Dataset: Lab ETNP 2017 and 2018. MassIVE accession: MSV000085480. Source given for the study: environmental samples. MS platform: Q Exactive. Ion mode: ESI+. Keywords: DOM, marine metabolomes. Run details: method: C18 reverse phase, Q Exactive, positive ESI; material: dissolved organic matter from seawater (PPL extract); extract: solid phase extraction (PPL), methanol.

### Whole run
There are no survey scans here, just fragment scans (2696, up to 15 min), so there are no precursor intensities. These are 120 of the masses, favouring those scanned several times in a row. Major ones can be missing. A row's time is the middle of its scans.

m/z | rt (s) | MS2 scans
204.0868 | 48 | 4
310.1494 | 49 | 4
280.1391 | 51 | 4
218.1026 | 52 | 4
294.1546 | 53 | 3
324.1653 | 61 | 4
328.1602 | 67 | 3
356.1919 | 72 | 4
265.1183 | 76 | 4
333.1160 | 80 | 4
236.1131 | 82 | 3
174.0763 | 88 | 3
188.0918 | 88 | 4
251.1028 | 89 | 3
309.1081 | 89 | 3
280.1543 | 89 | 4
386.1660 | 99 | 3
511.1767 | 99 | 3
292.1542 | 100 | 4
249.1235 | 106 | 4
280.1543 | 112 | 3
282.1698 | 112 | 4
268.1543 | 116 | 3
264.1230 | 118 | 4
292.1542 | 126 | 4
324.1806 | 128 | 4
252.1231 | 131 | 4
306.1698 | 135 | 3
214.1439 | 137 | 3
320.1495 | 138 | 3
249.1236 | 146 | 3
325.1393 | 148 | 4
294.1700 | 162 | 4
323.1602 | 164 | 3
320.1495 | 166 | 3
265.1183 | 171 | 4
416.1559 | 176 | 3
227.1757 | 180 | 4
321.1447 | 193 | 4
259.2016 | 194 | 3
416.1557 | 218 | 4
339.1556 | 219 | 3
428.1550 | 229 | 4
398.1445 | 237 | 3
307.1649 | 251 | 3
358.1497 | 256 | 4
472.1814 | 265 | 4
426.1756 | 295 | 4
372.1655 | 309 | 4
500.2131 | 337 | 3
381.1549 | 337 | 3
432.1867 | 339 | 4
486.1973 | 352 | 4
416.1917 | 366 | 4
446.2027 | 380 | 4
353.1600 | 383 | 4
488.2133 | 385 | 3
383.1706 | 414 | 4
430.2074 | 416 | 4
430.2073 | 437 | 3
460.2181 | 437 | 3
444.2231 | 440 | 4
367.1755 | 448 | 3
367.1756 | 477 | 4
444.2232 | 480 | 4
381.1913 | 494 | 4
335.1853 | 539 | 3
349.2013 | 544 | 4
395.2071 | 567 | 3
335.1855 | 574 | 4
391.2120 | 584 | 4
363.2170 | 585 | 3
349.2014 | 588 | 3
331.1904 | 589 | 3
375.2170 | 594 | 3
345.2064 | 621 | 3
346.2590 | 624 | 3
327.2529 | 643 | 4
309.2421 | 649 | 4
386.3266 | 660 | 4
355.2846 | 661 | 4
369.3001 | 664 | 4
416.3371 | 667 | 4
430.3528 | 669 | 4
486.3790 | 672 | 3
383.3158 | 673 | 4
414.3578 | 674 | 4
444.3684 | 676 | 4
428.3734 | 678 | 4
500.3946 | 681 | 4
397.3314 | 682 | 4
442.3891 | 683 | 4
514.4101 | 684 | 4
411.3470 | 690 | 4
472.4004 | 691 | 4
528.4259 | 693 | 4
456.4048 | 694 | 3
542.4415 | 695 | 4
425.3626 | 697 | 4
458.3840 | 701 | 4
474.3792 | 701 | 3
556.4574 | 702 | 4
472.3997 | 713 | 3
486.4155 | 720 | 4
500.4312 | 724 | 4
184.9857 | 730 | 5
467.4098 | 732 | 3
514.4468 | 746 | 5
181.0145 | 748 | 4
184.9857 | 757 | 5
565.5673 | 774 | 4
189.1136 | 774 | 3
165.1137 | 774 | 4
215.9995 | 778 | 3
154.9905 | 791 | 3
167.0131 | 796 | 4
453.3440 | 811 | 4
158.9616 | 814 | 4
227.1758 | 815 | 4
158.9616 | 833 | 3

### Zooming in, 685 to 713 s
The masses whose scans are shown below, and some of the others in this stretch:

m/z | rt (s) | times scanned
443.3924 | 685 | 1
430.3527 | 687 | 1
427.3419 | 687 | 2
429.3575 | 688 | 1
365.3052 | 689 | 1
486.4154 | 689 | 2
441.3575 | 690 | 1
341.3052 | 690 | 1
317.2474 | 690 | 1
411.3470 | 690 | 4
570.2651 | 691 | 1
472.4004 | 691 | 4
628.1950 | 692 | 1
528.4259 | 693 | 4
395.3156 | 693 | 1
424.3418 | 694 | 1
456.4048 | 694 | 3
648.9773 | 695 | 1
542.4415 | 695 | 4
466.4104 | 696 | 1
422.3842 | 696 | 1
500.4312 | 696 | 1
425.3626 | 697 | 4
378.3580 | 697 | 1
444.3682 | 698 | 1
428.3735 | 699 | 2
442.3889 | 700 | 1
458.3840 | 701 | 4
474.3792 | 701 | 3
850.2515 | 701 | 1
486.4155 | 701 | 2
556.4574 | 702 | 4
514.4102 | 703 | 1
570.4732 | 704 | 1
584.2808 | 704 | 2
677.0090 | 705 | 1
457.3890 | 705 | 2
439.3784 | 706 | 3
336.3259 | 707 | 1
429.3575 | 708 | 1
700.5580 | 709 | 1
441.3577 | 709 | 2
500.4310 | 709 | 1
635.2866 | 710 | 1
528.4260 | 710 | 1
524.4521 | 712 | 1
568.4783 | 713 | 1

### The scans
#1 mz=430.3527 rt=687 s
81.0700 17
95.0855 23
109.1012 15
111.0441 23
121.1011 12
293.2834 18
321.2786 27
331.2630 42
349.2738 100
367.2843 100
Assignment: Likely formula C24H44O5 ([M+NH4]+, ion C24H48NO5+).
Candidates for C24H44O5 [M+NH4]+, with the chance of each: CCCCCCCCCCCCCCCCC1(OC)C=CC(CC(=O)OC)OO1, p=17%; none of these, p=83%
Fragment ions: 367.2843 C22H39O4+; 349.2738 C22H37O3+; 331.2630 C22H35O2+; 321.2786 C21H37O2+; 293.2834 C20H37O+; 121.1011 C9H13+; 111.0441 C6H7O2+; 109.1012 C8H13+; 95.0855 C7H11+; 81.0700 C6H9+

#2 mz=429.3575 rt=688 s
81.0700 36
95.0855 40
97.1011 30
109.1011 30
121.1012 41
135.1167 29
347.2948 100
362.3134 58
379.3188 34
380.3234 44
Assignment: Likely formula C25H48O5 ([M+H]+, ion C25H49O5+). Likely class: Fatty Acyls.
Fragment ions: 347.2948 C23H39O2+; 135.1167 C10H15+; 121.1012 C9H13+; 109.1011 C8H13+; 97.1011 C7H13+; 95.0855 C7H11+; 81.0700 C6H9+

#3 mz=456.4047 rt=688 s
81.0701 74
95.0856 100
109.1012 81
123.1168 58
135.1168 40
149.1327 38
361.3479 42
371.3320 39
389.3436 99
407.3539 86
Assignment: Likely formula C27H50O4 ([M+NH4]+, ion C27H54NO4+).
Fragment ions: 371.3320 C26H43O+; 361.3479 C25H45O+; 149.1327 C11H17+; 135.1168 C10H15+; 123.1168 C9H15+; 109.1012 C8H13+; 95.0856 C7H11+; 81.0701 C6H9+

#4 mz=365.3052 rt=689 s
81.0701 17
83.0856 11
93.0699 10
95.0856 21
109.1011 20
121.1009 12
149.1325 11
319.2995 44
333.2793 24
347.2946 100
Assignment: Level 3: related to the [M+H-2H2O]+ ion of bempedoic acid, CC(C)(CCCCCC(O)CCCCCC(C)(C)C(=O)O)C(=O)O, with +C4H8 (+56.0626 Da). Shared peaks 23, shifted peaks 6. Ion formula C23H41O3+. The link is tentative.
Fragment ions: 347.2946 C23H39O2+; 319.2995 C22H39O+; 149.1325 C11H17+; 121.1009 C9H13+; 109.1011 C8H13+; 95.0856 C7H11+; 93.0699 C7H9+; 83.0856 C6H11+; 81.0701 C6H9+

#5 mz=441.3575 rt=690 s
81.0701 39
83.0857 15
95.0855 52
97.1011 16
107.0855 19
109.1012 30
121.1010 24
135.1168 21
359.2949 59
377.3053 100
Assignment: Likely formula C26H48O5 ([M+H]+, ion C26H49O5+).
Fragment ions: 377.3053 C24H41O3+; 359.2949 C24H39O2+; 135.1168 C10H15+; 121.1010 C9H13+; 109.1012 C8H13+; 107.0855 C8H11+; 97.1011 C7H13+; 95.0855 C7H11+; 83.0857 C6H11+; 81.0701 C6H9+

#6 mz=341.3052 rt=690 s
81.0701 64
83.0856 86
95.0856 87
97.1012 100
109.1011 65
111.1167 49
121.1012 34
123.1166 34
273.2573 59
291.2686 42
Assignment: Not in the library, but it fragments like Methyl 12-hydroxyoctadecanoate (CCCCCCC(O)CCCCCCCCCCC(=O)OC) offset by +26.0157 = +C2H2. 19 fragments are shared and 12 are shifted. That gives C21H40O3 ([M+H]+). The scaffold is a hypothesis.
Fragment ions: 291.2686 C20H35O+; 273.2573 C20H33+; 123.1166 C9H15+; 121.1012 C9H13+; 111.1167 C8H15+; 109.1011 C8H13+; 97.1012 C7H13+; 95.0856 C7H11+; 83.0856 C6H11+; 81.0701 C6H9+

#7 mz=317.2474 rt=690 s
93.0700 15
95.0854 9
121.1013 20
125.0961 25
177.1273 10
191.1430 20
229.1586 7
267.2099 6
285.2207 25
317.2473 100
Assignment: The ion is C21H33O2+.
Fragment ions: 317.2473 C21H33O2+ (precursor); 285.2207 C20H29O+; 267.2099 C20H27+; 229.1586 C16H21O+; 191.1430 C13H19O+; 177.1273 C12H17O+; 125.0961 C8H13O+; 121.1013 C9H13+; 95.0854 C7H11+; 93.0700 C7H9+

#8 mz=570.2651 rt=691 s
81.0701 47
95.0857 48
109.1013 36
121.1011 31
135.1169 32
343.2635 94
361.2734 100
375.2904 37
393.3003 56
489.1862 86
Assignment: By mass alone: 135.1169 C10H15+, 121.1011 C9H13+, 109.1013 C8H13+, 95.0857 C7H11+, 81.0701 C6H9+. Tentative formulas, best first: C26H40N3O11+, score 0.25.

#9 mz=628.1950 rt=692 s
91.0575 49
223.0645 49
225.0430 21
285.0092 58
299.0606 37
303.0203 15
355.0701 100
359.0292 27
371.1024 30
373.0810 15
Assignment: Reads as siloxane background ion.

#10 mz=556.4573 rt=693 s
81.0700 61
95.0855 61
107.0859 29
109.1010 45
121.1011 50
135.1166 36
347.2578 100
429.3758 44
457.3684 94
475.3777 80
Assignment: Likely formula C32H58O6 ([M+NH4]+, ion C32H62NO6+).
Fragment ions: 475.3777 C30H51O4+; 457.3684 C30H49O3+; 135.1166 C10H15+; 121.1011 C9H13+; 109.1010 C8H13+; 107.0859 C8H11+; 95.0855 C7H11+; 81.0700 C6H9+

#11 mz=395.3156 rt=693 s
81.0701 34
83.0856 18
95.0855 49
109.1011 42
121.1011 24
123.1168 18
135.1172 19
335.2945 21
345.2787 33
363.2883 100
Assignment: The ion is C24H43O4+.
Fragment ions: 363.2883 C23H39O3+; 345.2787 C23H37O2+; 335.2945 C22H39O2+; 135.1172 C10H15+; 123.1168 C9H15+; 121.1011 C9H13+; 109.1011 C8H13+; 95.0855 C7H11+; 83.0856 C6H11+; 81.0701 C6H9+

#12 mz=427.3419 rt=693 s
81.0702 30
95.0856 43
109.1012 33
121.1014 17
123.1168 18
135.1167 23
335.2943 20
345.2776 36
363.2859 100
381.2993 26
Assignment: Likely formula C25H46O5 ([M+H]+, ion C25H47O5+).
Fragment ions: 381.2993 C23H41O4+; 345.2776 C23H37O2+; 335.2943 C22H39O2+; 135.1167 C10H15+; 123.1168 C9H15+; 121.1014 C9H13+; 109.1012 C8H13+; 95.0856 C7H11+; 81.0702 C6H9+

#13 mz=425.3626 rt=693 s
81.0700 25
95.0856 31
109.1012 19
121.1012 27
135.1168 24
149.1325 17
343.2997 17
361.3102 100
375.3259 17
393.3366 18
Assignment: The ion is C26H49O4+. Likely class: Fatty Acyls. A better scan would help confirm this.
Fragment ions: 393.3366 C25H45O3+; 375.3259 C25H43O2+; 361.3102 C24H41O2+; 343.2997 C24H39O+; 149.1325 C11H17+; 135.1168 C10H15+; 121.1012 C9H13+; 109.1012 C8H13+; 95.0856 C7H11+; 81.0700 C6H9+

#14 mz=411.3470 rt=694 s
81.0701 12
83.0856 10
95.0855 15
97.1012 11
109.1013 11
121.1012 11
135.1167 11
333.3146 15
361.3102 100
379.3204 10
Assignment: Appears at about the same time as scan 2, and the two masses fit one molecule, C25H48O5, as [M+H]+ there and [M+H-H2O]+ here. The ion is then C25H47O4+.
Fragment ions: 379.3204 C24H43O3+; 361.3102 C24H41O2+; 333.3146 C23H41O+; 135.1167 C10H15+; 121.1012 C9H13+; 109.1013 C8H13+; 97.1012 C7H13+; 95.0855 C7H11+; 83.0856 C6H11+; 81.0701 C6H9+

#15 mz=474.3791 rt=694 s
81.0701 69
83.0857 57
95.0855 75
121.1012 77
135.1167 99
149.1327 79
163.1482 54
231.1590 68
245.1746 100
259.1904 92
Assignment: Likely formula C26H48O6 ([M+NH4]+, ion C26H52NO6+). Likely class: Fatty Acyls.
Fragment ions: 259.1904 C14H27O4+; 245.1746 C13H25O4+; 231.1590 C12H23O4+; 163.1482 C12H19+; 149.1327 C11H17+; 135.1167 C10H15+; 121.1012 C9H13+; 95.0855 C7H11+; 83.0857 C6H11+; 81.0701 C6H9+

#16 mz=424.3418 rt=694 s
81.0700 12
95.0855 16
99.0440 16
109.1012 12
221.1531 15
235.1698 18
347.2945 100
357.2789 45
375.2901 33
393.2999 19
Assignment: The ion is C25H46NO4+.
Fragment ions: 393.2999 C24H41O4+; 375.2901 C24H39O3+; 357.2789 C24H37O2+; 347.2945 C23H39O2+; 235.1698 C15H23O2+; 221.1531 C14H21O2+; 109.1012 C8H13+; 99.0440 C5H7O2+; 95.0855 C7H11+; 81.0700 C6H9+

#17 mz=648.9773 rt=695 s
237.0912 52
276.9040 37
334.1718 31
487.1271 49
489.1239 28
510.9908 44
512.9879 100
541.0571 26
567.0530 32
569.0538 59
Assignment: Unknown.

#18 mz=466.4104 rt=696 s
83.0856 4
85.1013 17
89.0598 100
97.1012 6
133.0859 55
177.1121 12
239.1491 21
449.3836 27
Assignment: Tentatively CCCCCCCCCCCCCCCOCCOCCOCCOCCOCCO or a related isomer (C25H52O6, [M+NH4]+). Likely class: Organooxygen compounds.
Fragment ions: 449.3836 C25H53O6+; 239.1491 C10H23O6+; 97.1012 C7H13+; 85.1013 C6H13+; 83.0856 C6H11+

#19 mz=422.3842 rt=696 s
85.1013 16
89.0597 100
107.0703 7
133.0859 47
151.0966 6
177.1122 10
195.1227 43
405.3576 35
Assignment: Tentatively 2-[2-[2-(2-pentadecoxyethoxy)ethoxy]ethoxy]ethanol, CCCCCCCCCCCCCCCOCCOCCOCCOCCO or a related isomer (C23H48O5, [M+NH4]+). Likely class: Organooxygen compounds.
Fragment ions: 405.3576 C23H49O5+; 195.1227 C8H19O5+; 151.0966 C6H15O4+; 107.0703 C4H11O3+; 85.1013 C6H13+

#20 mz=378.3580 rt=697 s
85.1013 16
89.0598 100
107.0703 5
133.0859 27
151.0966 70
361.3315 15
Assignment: Tentatively 2-[2-(2-pentadecoxyethoxy)ethoxy]ethanol, CCCCCCCCCCCCCCCOCCOCCOCCO or a related isomer (C21H44O4, [M+NH4]+). Likely class: Organooxygen compounds.
Fragment ions: 361.3315 C21H45O4+; 151.0966 C6H15O4+; 107.0703 C4H11O3+; 85.1013 C6H13+

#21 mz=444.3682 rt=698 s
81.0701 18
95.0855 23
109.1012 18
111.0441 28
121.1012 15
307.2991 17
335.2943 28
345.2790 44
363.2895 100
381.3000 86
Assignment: The ion is C25H50NO5+.
Fragment ions: 381.3000 C23H41O4+; 363.2895 C23H39O3+; 345.2790 C23H37O2+; 335.2943 C22H39O2+; 307.2991 C21H39O+; 121.1012 C9H13+; 111.0441 C6H7O2+; 109.1012 C8H13+; 95.0855 C7H11+; 81.0701 C6H9+

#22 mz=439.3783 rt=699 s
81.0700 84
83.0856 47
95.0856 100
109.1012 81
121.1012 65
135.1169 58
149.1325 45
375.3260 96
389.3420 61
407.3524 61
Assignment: Likely formula C27H50O4 ([M+H]+, ion C27H51O4+). Likely class: Fatty Acyls.
Fragment ions: 407.3524 C26H47O3+; 389.3420 C26H45O2+; 375.3260 C25H43O2+; 149.1325 C11H17+; 135.1169 C10H15+; 121.1012 C9H13+; 109.1012 C8H13+; 95.0856 C7H11+; 83.0856 C6H11+; 81.0700 C6H9+

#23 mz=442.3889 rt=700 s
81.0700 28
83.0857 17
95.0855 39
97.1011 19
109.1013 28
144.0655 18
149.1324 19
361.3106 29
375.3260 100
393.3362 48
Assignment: The ion is C26H52NO4+.
Fragment ions: 393.3362 C25H45O3+; 375.3260 C25H43O2+; 361.3106 C24H41O2+; 149.1324 C11H17+; 109.1013 C8H13+; 97.1011 C7H13+; 95.0855 C7H11+; 83.0857 C6H11+; 81.0700 C6H9+

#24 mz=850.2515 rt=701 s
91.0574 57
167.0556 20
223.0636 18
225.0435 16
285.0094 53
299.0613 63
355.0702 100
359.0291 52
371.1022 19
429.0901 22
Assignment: Reads as siloxane background ion.

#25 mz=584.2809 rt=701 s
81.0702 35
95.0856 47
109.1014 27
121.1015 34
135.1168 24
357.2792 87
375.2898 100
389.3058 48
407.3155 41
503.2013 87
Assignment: By mass alone: 135.1168 C10H15+, 121.1015 C9H13+, 109.1014 C8H13+, 95.0856 C7H11+, 81.0702 C6H9+. Tentative formulas, best first: C27H42N3O11+, score 0.22.

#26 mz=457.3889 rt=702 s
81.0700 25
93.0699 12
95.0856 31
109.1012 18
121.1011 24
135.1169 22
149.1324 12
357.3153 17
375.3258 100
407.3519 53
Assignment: Likely formula C27H52O5 ([M+H]+, ion C27H53O5+). Likely class: Fatty Acyls.
Fragment ions: 407.3519 C26H47O3+; 375.3258 C25H43O2+; 357.3153 C25H41O+; 149.1324 C11H17+; 135.1169 C10H15+; 121.1011 C9H13+; 109.1012 C8H13+; 95.0856 C7H11+; 93.0699 C7H9+; 81.0700 C6H9+

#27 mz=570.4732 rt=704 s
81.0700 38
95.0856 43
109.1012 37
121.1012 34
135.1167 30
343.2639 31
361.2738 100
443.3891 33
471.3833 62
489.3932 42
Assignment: Likely formula C33H60O6 ([M+NH4]+, ion C33H64NO6+).
Fragment ions: 489.3932 C31H53O4+; 471.3833 C31H51O3+; 443.3891 C30H51O2+; 135.1167 C10H15+; 121.1012 C9H13+; 109.1012 C8H13+; 95.0856 C7H11+; 81.0700 C6H9+

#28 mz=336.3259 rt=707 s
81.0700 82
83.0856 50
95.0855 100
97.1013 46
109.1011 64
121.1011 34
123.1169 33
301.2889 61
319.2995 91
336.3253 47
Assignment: Likely formula C22H41NO ([M+H]+, ion C22H42NO+).
Fragment ions: 336.3253 C22H42NO+ (precursor); 319.2995 C22H39O+; 301.2889 C22H37+; 123.1169 C9H15+; 121.1011 C9H13+; 109.1011 C8H13+; 97.1013 C7H13+; 95.0855 C7H11+; 83.0856 C6H11+; 81.0700 C6H9+

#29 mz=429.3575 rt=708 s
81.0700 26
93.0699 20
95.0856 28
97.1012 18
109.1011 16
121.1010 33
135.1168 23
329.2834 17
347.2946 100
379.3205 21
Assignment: Likely formula C25H48O5 ([M+H]+, ion C25H49O5+). Likely class: Fatty Acyls.
Fragment ions: 379.3205 C24H43O3+; 347.2946 C23H39O2+; 329.2834 C23H37O+; 135.1168 C10H15+; 121.1010 C9H13+; 109.1011 C8H13+; 97.1012 C7H13+; 95.0856 C7H11+; 93.0699 C7H9+; 81.0700 C6H9+

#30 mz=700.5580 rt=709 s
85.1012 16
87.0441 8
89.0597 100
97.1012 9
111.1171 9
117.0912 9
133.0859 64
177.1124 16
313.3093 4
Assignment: Likely formula C36H74O11 ([M+NH4]+, ion C36H78NO11+). Likely class: Organooxygen compounds.
Candidates for C36H74O11 [M+NH4]+, with the chance of each: CCCCCCCCCCCCCCCCOCCOCCOCCOCCOCCOCCOCCOCCOCCOCCO, p=50%; none of these, p=50%
Fragment ions: 313.3093 C20H41O2+; 177.1124 C8H17O4+; 133.0859 C6H13O3+; 117.0912 C6H13O2+; 111.1171 C8H15+; 97.1012 C7H13+; 89.0597 C4H9O2+; 87.0441 C4H7O2+; 85.1012 C6H13+

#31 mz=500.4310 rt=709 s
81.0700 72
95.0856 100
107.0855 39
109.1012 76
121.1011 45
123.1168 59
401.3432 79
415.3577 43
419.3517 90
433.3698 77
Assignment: Likely formula C29H54O5 ([M+NH4]+, ion C29H58NO5+).
Fragment ions: 419.3517 C27H47O3+; 415.3577 C28H47O2+; 123.1168 C9H15+; 121.1011 C9H13+; 109.1012 C8H13+; 107.0855 C8H11+; 95.0856 C7H11+; 81.0700 C6H9+

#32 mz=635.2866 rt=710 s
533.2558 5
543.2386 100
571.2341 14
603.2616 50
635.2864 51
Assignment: Likely formula C37H38N4O6 ([M+H]+, ion C37H39N4O6+). Likely class: Tetrapyrroles and derivatives.
Candidates for C37H38N4O6 [M+H]+, with the chance of each: C=Cc1c(C)c2cc3[nH]c(cc4nc(c(CC(=O)OC)c5nc(cc1[nH]2)C(C)=C5C(=O)OC)C(CCC(=O)OC)=C4C)c(C)c3C=C, p=27%; none of these, p=73%
Fragment ions: 635.2864 C37H39N4O6+ (precursor); 603.2616 C36H35N4O5+; 571.2341 C35H31N4O4+; 543.2386 C34H31N4O3+; 533.2558 C33H33N4O3+

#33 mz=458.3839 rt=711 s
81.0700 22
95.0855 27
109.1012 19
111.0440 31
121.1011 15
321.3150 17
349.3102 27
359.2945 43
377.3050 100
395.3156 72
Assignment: The ion is C26H52NO5+.
Fragment ions: 395.3156 C24H43O4+; 377.3050 C24H41O3+; 359.2945 C24H39O2+; 349.3102 C23H41O2+; 321.3150 C22H41O+; 121.1011 C9H13+; 111.0440 C6H7O2+; 109.1012 C8H13+; 95.0855 C7H11+; 81.0700 C6H9+

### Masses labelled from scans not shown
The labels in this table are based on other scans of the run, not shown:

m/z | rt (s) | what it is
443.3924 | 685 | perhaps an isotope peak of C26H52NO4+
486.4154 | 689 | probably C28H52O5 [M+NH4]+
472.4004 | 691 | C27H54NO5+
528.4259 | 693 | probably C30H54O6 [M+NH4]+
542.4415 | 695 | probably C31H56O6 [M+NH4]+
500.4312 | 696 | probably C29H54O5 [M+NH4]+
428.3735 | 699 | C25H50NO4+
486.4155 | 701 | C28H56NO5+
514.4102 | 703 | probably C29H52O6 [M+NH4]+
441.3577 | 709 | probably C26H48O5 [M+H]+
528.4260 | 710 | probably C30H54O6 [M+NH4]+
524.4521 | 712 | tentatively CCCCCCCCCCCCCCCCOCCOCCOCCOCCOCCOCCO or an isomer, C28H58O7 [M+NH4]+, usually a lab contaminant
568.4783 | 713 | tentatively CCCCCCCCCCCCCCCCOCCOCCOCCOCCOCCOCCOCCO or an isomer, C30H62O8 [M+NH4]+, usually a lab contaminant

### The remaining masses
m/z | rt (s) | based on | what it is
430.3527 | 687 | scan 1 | probably C24H44O5 [M+NH4]+
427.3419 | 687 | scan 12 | probably C25H46O5 [M+H]+
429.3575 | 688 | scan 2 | probably C25H48O5 [M+H]+
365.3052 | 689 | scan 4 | C23H41O3+
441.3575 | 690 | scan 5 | probably C26H48O5 [M+H]+
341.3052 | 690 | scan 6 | probably C21H40O3 [M+H]+
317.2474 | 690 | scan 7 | C21H33O2+
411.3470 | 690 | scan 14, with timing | probably [M+H-H2O]+ of the molecule that gives 429.3575 (C25H48O5)
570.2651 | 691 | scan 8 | unknown
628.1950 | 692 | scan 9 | probably a siloxane background ion
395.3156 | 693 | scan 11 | C24H43O4+
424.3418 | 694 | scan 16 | C25H46NO4+
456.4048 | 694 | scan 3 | probably C27H50O4 [M+NH4]+
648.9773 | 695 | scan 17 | unknown
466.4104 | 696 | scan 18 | tentatively CCCCCCCCCCCCCCCOCCOCCOCCOCCOCCO or an isomer, C25H52O6 [M+NH4]+, usually a lab contaminant
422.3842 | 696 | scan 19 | tentatively 2-[2-[2-(2-pentadecoxyethoxy)ethoxy]ethoxy]ethanol or an isomer, C23H48O5 [M+NH4]+, usually a lab contaminant
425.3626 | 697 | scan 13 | probably C26H49O4+
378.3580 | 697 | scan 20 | tentatively 2-[2-(2-pentadecoxyethoxy)ethoxy]ethanol or an isomer, C21H44O4 [M+NH4]+, usually a lab contaminant
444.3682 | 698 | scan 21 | C25H50NO5+
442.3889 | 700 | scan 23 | C26H52NO4+
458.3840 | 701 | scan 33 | C26H52NO5+
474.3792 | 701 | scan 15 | probably C26H48O6 [M+NH4]+
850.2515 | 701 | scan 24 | probably a siloxane background ion
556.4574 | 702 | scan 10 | probably C32H58O6 [M+NH4]+
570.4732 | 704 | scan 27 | probably C33H60O6 [M+NH4]+
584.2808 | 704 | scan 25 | unknown
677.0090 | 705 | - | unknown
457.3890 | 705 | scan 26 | probably C27H52O5 [M+H]+
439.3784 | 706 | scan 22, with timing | probably [M+H-H2O]+ of the molecule that gives 457.3890 (C27H52O5)
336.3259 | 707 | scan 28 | probably C22H41NO [M+H]+
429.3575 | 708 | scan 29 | probably C25H48O5 [M+H]+
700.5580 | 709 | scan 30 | probably C36H74O11 [M+NH4]+
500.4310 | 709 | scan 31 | probably C29H54O5 [M+NH4]+
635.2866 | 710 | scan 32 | probably C37H38N4O6 [M+H]+

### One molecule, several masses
- At 688 s, 2 masses probably come from one molecule, C25H48O5: 429.3575 [M+H]+ and 411.3470 [M+H-H2O]+.
- At 705 s, 2 masses probably come from one molecule, C27H52O5: 457.3890 [M+H]+ and 439.3784 [M+H-H2O]+.